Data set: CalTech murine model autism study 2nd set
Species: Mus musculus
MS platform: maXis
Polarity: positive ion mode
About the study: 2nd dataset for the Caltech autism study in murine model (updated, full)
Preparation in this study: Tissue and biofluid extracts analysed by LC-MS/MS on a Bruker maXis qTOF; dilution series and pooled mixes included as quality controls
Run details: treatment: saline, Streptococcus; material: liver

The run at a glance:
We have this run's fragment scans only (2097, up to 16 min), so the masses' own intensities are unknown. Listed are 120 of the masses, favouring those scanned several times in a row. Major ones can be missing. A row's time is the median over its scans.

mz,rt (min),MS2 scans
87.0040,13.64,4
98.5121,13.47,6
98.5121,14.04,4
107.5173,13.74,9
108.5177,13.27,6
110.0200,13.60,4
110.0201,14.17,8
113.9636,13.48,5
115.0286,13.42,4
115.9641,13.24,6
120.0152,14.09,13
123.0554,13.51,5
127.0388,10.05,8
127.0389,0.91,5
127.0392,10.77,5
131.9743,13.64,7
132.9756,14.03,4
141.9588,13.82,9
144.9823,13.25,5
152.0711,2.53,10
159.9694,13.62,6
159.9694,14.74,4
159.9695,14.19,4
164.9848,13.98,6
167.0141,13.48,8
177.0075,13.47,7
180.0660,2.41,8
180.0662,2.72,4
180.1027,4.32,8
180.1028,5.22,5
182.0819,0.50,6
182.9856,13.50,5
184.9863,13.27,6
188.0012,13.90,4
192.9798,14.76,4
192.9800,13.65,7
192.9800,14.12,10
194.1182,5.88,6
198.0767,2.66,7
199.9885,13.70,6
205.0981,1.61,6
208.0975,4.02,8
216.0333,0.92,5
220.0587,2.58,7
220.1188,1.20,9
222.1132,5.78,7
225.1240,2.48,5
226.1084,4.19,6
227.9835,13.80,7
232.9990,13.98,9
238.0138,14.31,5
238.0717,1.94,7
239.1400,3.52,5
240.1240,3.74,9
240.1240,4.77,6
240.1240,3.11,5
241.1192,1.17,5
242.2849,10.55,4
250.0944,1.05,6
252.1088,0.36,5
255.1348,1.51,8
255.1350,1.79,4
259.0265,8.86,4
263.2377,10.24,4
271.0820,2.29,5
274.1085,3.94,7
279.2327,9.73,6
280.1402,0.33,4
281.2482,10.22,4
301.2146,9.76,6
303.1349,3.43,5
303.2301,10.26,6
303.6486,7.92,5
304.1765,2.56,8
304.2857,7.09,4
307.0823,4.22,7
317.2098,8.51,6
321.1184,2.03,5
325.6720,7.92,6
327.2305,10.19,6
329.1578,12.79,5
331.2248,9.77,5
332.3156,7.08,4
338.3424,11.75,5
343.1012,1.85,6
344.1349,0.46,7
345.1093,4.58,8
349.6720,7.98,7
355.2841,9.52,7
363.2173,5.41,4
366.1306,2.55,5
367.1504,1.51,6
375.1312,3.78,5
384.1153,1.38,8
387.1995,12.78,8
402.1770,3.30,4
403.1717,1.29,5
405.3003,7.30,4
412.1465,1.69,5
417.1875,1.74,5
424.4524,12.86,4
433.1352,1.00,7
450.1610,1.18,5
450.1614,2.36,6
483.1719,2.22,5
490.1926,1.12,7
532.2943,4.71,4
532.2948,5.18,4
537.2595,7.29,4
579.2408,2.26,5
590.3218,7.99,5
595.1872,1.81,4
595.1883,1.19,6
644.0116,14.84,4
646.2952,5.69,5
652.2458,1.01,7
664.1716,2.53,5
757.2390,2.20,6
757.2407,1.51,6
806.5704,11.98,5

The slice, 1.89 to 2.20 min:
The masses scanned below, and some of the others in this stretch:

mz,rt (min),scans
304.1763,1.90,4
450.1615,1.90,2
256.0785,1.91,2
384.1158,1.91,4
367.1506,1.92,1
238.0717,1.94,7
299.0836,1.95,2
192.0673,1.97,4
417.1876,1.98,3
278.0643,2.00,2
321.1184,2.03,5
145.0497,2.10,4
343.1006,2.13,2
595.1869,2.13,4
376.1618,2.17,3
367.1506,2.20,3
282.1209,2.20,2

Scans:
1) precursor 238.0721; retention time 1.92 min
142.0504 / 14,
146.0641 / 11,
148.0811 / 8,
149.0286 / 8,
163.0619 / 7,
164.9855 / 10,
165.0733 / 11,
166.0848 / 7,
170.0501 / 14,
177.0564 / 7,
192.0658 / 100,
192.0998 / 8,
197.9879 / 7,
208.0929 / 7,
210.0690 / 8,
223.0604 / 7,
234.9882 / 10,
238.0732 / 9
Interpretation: Likely formula C11H11NO5 ([M+H]+, ion C11H12NO5+).
Peak assignments:
- m/z 142.0504 C6H8NO3+ loss of C5H4O2
- m/z 177.0564 C10H9O3+ loss of CH3NO2
- m/z 192.0658 C10H10NO3+ loss of CH2O2
- m/z 238.0732 C11H12NO5+ precursor

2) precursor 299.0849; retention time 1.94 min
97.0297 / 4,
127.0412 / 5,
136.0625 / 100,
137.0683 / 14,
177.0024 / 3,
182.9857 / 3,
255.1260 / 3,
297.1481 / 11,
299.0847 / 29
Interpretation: Tentative formulas, best first: C10H16N2NaO7+, score 0.12. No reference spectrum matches.

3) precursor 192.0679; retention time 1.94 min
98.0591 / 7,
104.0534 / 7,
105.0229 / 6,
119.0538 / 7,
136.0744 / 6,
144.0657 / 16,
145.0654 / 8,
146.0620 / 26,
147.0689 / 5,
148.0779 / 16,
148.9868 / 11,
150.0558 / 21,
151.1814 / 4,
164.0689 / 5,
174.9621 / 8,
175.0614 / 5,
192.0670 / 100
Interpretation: Mass differences fit CO2 to 148.0779, CH2O2 to 146.0620, CH4S to 144.0657. Fragments with one fitting formula: 144.0657 C6H10NO3+. Formula: undetermined. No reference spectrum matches.

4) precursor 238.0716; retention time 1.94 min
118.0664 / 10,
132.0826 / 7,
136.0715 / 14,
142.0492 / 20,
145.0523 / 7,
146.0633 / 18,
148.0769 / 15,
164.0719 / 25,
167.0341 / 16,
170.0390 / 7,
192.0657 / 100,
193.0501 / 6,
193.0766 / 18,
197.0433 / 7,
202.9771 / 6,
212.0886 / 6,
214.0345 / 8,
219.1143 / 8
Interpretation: Likely formula C11H11NO5 ([M+H]+, ion C11H12NO5+).
Peak assignments:
- m/z 118.0664 C8H8N+ loss of C3H4O5
- m/z 142.0492 C6H8NO3+ loss of C5H4O2
- m/z 148.0769 C9H10NO+ loss of C2H2O4
- m/z 164.0719 C9H10NO2+ loss of C2H2O3
- m/z 167.0341 C8H7O4+ loss of C3H5NO
- m/z 192.0657 C10H10NO3+ loss of CH2O2
- m/z 193.0501 C10H9O4+ loss of CH3NO

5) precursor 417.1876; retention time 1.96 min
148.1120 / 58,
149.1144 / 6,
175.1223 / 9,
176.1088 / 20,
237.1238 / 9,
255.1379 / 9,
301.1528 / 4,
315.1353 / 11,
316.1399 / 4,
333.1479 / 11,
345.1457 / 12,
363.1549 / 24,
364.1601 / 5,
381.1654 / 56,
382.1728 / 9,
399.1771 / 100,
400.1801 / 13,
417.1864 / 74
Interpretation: Mass differences fit H2O to 399.1771, 2 H2O to 381.1654, 3 H2O to 363.1549. Tentative formulas, best first: C18H29N2O9+, score 0.74; C19H33N2O4S2+, score 0.09. The first would be C18H28N2O9 as [M+H]+. Assuming C18H29N2O9+: assigned product ions: 399.1771 C18H27N2O8+, 381.1654 C18H25N2O7+, 363.1549 C18H23N2O6+, 345.1457 C18H21N2O5+, 333.1479 C17H21N2O5+, 315.1353 C17H19N2O4+, 255.1379 C17H19O2+, 237.1238 C12H17N2O3+, 176.1088 C11H14NO+, 175.1223 C11H15N2+, 148.1120 C10H14N+. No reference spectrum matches.

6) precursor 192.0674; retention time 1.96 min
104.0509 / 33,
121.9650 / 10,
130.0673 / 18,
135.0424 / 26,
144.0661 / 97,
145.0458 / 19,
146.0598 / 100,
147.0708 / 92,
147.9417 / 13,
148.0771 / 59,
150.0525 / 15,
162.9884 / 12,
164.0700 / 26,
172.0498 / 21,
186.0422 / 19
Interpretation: Mass differences fit CO2 to 148.0771. Fragments with one fitting formula: 104.0509 C7H6N+. Formula: undetermined. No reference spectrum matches.

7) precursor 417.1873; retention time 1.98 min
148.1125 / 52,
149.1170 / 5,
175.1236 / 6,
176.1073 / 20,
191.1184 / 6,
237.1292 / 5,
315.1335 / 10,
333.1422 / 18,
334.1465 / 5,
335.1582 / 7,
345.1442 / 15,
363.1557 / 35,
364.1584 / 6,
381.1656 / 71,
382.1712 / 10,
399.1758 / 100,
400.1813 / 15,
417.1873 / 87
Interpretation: Mass differences fit H2O to 399.1758, 2 H2O to 381.1656, 3 H2O to 363.1557. Fragments with one fitting formula: 148.1125 C10H14N+. Tentative formulas, best first: C22H29N2O4S+, score 0.11. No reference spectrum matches.

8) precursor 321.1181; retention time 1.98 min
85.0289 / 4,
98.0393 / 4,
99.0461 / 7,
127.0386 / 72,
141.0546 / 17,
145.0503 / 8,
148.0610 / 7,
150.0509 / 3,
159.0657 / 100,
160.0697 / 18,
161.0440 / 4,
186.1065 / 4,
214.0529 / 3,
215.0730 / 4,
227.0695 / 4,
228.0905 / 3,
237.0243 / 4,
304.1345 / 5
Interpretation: Likely formula C13H20O9 ([M+H]+, ion C13H21O9+).
Peak assignments:
- m/z 127.0386 C6H7O3+ loss of C7H14O6
- m/z 141.0546 C7H9O3+ loss of C6H12O6
- m/z 145.0503 C6H9O4+ loss of C7H12O5
- m/z 159.0657 C7H11O4+ loss of C6H10O5
Candidates for C13H20O9 [M+H]+, with the chance of each:
- 0.16 COC1=CC(=O)OC(C)C1OC1OC(CO)C(O)C(O)C1O (in silico)
- 0.84 not listed

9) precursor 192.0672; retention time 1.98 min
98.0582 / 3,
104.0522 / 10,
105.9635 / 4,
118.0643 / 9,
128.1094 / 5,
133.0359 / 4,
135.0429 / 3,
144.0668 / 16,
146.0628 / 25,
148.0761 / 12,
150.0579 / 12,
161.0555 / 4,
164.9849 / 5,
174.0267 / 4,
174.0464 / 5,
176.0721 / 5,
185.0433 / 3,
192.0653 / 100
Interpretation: Tentative composition C10H10NO3+. A better scan would help confirm this.

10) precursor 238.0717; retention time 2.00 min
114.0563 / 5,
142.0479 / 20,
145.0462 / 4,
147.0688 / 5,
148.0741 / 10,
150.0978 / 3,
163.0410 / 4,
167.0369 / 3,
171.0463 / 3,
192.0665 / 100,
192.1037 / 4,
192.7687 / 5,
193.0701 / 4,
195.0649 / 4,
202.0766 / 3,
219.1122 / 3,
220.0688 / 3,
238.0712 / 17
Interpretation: Likely formula C11H11NO5 ([M+H]+, ion C11H12NO5+).
Peak assignments:
- m/z 114.0563 C5H8NO2+ loss of C6H4O3
- m/z 192.0665 C10H10NO3+ loss of CH2O2
- m/z 238.0712 C11H12NO5+ precursor

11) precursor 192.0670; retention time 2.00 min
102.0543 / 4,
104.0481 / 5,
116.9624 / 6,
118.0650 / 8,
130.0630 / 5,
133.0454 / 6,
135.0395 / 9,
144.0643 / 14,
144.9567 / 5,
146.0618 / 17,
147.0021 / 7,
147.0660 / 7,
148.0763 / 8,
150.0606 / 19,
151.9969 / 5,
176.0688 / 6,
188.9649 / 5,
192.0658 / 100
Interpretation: Composition C10H10NO3+; not identified further. A better scan would help confirm this.

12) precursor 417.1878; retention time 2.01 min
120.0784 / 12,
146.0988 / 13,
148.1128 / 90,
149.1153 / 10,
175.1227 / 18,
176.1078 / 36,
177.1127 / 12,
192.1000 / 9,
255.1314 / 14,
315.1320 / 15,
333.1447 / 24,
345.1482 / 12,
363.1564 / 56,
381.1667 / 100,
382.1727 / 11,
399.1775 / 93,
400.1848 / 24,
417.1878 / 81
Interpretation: Mass differences fit H2O to 399.1775, 2 H2O to 381.1667, 3 H2O to 363.1564. Fragments with one fitting formula: 148.1128 C10H14N+. Formula: undetermined. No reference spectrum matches.

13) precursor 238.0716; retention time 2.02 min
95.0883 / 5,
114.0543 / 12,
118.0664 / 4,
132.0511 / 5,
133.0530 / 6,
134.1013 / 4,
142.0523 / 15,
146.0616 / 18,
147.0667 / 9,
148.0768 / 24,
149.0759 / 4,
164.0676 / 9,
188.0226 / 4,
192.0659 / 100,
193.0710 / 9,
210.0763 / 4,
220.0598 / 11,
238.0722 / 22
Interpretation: Likely formula C11H11NO5 ([M+H]+, ion C11H12NO5+).
Peak assignments:
- m/z 114.0543 C5H8NO2+ loss of C6H4O3
- m/z 118.0664 C8H8N+ loss of C3H4O5
- m/z 146.0616 C9H8NO+ loss of C2H4O4
- m/z 148.0768 C9H10NO+ loss of C2H2O4
- m/z 192.0659 C10H10NO3+ loss of CH2O2
- m/z 220.0598 C11H10NO4+ loss of H2O
- m/z 238.0722 C11H12NO5+ precursor
Candidates for C11H11NO5 [M+H]+, with the chance of each:
- 0.16 O=C(O)CC1=C(c2ccoc2)CNC1C(=O)O
- 0.84 not listed

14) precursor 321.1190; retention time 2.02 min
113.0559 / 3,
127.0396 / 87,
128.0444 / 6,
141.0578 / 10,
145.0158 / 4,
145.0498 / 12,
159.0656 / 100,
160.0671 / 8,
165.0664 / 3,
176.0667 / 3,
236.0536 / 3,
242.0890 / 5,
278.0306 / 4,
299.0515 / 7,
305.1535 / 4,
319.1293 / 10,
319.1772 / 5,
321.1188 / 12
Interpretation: Likely formula C13H20O9 ([M+H]+, ion C13H21O9+). A better scan would help confirm this.
Peak assignments:
- m/z 127.0396 C6H7O3+ loss of C7H14O6
- m/z 145.0498 C6H9O4+ loss of C7H12O5
- m/z 159.0656 C7H11O4+ loss of C6H10O5
- m/z 321.1188 C13H21O9+ precursor

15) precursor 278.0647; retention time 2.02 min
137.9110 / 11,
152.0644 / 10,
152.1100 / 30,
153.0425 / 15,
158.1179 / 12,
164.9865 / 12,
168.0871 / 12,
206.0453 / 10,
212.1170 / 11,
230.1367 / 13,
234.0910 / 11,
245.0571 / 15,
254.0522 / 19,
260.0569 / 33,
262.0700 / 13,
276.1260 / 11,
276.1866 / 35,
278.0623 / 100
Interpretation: Formula: undetermined. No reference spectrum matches.

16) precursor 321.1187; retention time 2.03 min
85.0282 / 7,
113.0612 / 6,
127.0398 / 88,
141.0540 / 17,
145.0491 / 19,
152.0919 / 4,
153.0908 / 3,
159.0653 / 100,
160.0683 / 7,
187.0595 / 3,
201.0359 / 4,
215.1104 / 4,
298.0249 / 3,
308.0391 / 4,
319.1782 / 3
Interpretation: Likely formula C13H20O9 ([M+H]+, ion C13H21O9+).
Peak assignments:
- m/z 85.0282 C4H5O2+
- m/z 113.0612 C6H9O2+
- m/z 127.0398 C6H7O3+ loss of C7H14O6
- m/z 141.0540 C7H9O3+ loss of C6H12O6
- m/z 145.0491 C6H9O4+ loss of C7H12O5
- m/z 159.0653 C7H11O4+ loss of C6H10O5
Candidates for C13H20O9 [M+H]+, with the chance of each:
- 0.16 COC1=CC(=O)OC(C)C1OC1OC(CO)C(O)C(O)C1O (in silico)
- 0.84 not listed

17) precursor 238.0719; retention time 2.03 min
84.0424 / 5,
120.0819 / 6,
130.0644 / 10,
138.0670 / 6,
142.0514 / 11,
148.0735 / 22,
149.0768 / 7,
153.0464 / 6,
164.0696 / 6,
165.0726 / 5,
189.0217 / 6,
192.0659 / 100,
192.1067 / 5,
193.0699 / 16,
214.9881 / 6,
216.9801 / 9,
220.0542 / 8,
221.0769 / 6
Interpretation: Likely formula C11H11NO5 ([M+H]+, ion C11H12NO5+).
Peak assignments:
- m/z 120.0819 C8H10N+ loss of C3H2O5
- m/z 130.0644 C9H8N+ loss of C2H4O5
- m/z 142.0514 C6H8NO3+ loss of C5H4O2
- m/z 192.0659 C10H10NO3+ loss of CH2O2

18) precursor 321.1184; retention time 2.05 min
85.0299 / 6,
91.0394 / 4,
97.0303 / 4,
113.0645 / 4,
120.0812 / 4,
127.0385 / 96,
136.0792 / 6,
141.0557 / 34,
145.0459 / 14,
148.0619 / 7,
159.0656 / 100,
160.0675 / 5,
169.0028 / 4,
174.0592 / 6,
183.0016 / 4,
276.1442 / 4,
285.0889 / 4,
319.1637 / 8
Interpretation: Likely formula C13H20O9 ([M+H]+, ion C13H21O9+). A better scan would help confirm this.
Peak assignments:
- m/z 127.0385 C6H7O3+ loss of C7H14O6
- m/z 141.0557 C7H9O3+ loss of C6H12O6
- m/z 159.0656 C7H11O4+ loss of C6H10O5

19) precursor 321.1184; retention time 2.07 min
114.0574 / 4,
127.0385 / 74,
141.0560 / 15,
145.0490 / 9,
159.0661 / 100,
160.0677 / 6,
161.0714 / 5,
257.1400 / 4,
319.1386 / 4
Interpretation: Likely formula C13H20O9 ([M+H]+, ion C13H21O9+).
Peak assignments:
- m/z 127.0385 C6H7O3+ loss of C7H14O6
- m/z 141.0560 C7H9O3+ loss of C6H12O6
- m/z 145.0490 C6H9O4+ loss of C7H12O5
- m/z 159.0661 C7H11O4+ loss of C6H10O5
Candidates for C13H20O9 [M+H]+, with the chance of each:
- 0.16 COC1=CC(=O)OC(C)C1OC1OC(CO)C(O)C(O)C1O (in silico)
- 0.84 not listed

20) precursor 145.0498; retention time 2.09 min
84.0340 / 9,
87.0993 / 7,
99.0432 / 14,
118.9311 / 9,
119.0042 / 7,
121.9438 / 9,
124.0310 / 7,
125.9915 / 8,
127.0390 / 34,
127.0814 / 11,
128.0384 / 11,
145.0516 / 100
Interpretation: Mass differences fit H2O to 127.0390, CH2O2 to 99.0432. Formula: undetermined. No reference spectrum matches.

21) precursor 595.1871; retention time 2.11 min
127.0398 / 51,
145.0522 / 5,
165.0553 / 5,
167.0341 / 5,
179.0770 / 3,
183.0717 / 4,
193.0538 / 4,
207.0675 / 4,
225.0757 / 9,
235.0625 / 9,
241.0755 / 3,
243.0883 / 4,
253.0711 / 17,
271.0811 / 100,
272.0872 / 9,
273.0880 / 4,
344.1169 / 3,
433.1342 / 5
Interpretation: Tentative composition C24H35O17+. A better scan would help confirm this.
Peak assignments:
- m/z 127.0398 C6H7O3+
- m/z 165.0553 C9H9O3+
- m/z 167.0341 C8H7O4+
- m/z 225.0757 C11H13O5+
- m/z 235.0625 C12H11O5+
- m/z 243.0883 C11H15O6+
- m/z 253.0711 C12H13O6+
- m/z 271.0811 C12H15O7+
- m/z 433.1342 C18H25O12+ loss of C6H10O5

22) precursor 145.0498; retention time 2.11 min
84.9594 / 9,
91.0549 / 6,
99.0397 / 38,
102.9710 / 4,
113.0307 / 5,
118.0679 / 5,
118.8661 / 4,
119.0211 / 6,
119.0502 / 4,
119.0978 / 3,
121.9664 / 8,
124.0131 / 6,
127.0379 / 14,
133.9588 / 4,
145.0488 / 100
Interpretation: Composition C6H9O4+; not identified further. May be an in-source fragment.

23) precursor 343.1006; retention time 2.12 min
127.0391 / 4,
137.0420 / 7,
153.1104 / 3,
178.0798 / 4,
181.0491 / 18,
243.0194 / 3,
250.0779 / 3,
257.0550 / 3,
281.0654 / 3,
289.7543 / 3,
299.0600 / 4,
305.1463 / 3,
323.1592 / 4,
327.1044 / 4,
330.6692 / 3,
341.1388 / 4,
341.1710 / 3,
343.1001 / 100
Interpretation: Composition C13H20NaO9+; not identified further. Another ion of the same compound would help confirm this.

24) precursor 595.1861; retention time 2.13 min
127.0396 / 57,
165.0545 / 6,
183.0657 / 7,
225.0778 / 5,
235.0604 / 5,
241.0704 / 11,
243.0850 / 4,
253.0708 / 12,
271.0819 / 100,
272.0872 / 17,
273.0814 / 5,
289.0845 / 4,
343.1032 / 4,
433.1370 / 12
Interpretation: Tentative composition C24H35O17+. A better scan would help confirm this.
Peak assignments:
- m/z 127.0396 C6H7O3+
- m/z 165.0545 C9H9O3+
- m/z 183.0657 C9H11O4+
- m/z 225.0778 C11H13O5+
- m/z 235.0604 C12H11O5+
- m/z 241.0704 C11H13O6+
- m/z 243.0850 C11H15O6+
- m/z 253.0708 C12H13O6+
- m/z 271.0819 C12H15O7+
- m/z 273.0814 C8H17O10+
- m/z 433.1370 C18H25O12+ loss of C6H10O5

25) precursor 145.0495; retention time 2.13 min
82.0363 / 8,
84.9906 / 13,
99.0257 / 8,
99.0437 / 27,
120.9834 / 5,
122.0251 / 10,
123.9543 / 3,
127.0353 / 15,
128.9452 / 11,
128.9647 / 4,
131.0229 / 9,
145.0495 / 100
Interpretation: Composition C6H9O4+; not identified further. May be an in-source fragment.

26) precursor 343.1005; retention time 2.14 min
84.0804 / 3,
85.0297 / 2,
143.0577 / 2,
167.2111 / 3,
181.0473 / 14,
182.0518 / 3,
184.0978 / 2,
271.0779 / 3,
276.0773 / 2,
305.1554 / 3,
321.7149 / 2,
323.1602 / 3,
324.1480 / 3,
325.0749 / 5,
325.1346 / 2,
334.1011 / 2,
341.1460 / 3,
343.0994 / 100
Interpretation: Mass differences fit C6H10O5 to 181.0473. Fragments with one fitting formula: 85.0297 C4H5O2+, 84.0804 C5H10N+. Commonly read as 84.0804 (lysine or pipecolate immonium), though other structures fit. Formula: undetermined. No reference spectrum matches.

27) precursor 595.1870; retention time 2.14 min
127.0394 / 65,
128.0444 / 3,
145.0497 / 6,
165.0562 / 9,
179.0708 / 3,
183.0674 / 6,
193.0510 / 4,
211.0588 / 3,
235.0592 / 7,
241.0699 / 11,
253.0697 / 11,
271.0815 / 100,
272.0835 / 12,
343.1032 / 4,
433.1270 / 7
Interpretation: Tentative composition C24H35O17+. A better scan would help confirm this.
Peak assignments:
- m/z 127.0394 C6H7O3+
- m/z 145.0497 C6H9O4+
- m/z 165.0562 C9H9O3+
- m/z 193.0510 C10H9O4+
- m/z 235.0592 C12H11O5+
- m/z 241.0699 C11H13O6+
- m/z 253.0697 C12H13O6+
- m/z 271.0815 C12H15O7+

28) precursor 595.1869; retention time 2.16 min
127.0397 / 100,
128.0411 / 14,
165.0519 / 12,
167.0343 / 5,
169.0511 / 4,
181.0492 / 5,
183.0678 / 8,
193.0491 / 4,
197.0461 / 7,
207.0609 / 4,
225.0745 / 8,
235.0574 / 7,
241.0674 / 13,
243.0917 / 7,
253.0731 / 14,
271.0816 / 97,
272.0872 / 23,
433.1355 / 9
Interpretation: Tentative composition C24H35O17+. A better scan would help confirm this.
Peak assignments:
- m/z 127.0397 C6H7O3+
- m/z 167.0343 C8H7O4+
- m/z 181.0492 C9H9O4+
- m/z 193.0491 C10H9O4+
- m/z 197.0461 C9H9O5+
- m/z 253.0731 C12H13O6+
- m/z 271.0816 C12H15O7+
- m/z 433.1355 C18H25O12+ loss of C6H10O5

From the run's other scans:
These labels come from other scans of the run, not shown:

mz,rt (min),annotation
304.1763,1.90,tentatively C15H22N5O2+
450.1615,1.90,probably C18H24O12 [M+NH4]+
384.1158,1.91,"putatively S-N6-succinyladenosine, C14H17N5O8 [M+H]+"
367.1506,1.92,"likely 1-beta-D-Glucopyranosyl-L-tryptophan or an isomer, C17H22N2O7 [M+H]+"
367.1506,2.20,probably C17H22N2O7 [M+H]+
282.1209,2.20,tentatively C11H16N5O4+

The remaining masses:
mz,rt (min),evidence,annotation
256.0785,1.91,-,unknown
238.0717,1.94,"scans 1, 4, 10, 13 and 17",probably C11H11NO5 [M+H]+
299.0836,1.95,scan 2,unknown
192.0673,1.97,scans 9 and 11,tentatively C10H10NO3+
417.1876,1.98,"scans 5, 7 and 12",unknown
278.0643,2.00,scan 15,unknown
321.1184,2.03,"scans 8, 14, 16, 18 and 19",probably C13H20O9 [M+H]+
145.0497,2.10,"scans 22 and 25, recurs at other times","probably C6H9O4+ (perhaps background, or a peak's tail)"
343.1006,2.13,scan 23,probably C13H20NaO9+
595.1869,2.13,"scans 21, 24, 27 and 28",tentatively C24H35O17+
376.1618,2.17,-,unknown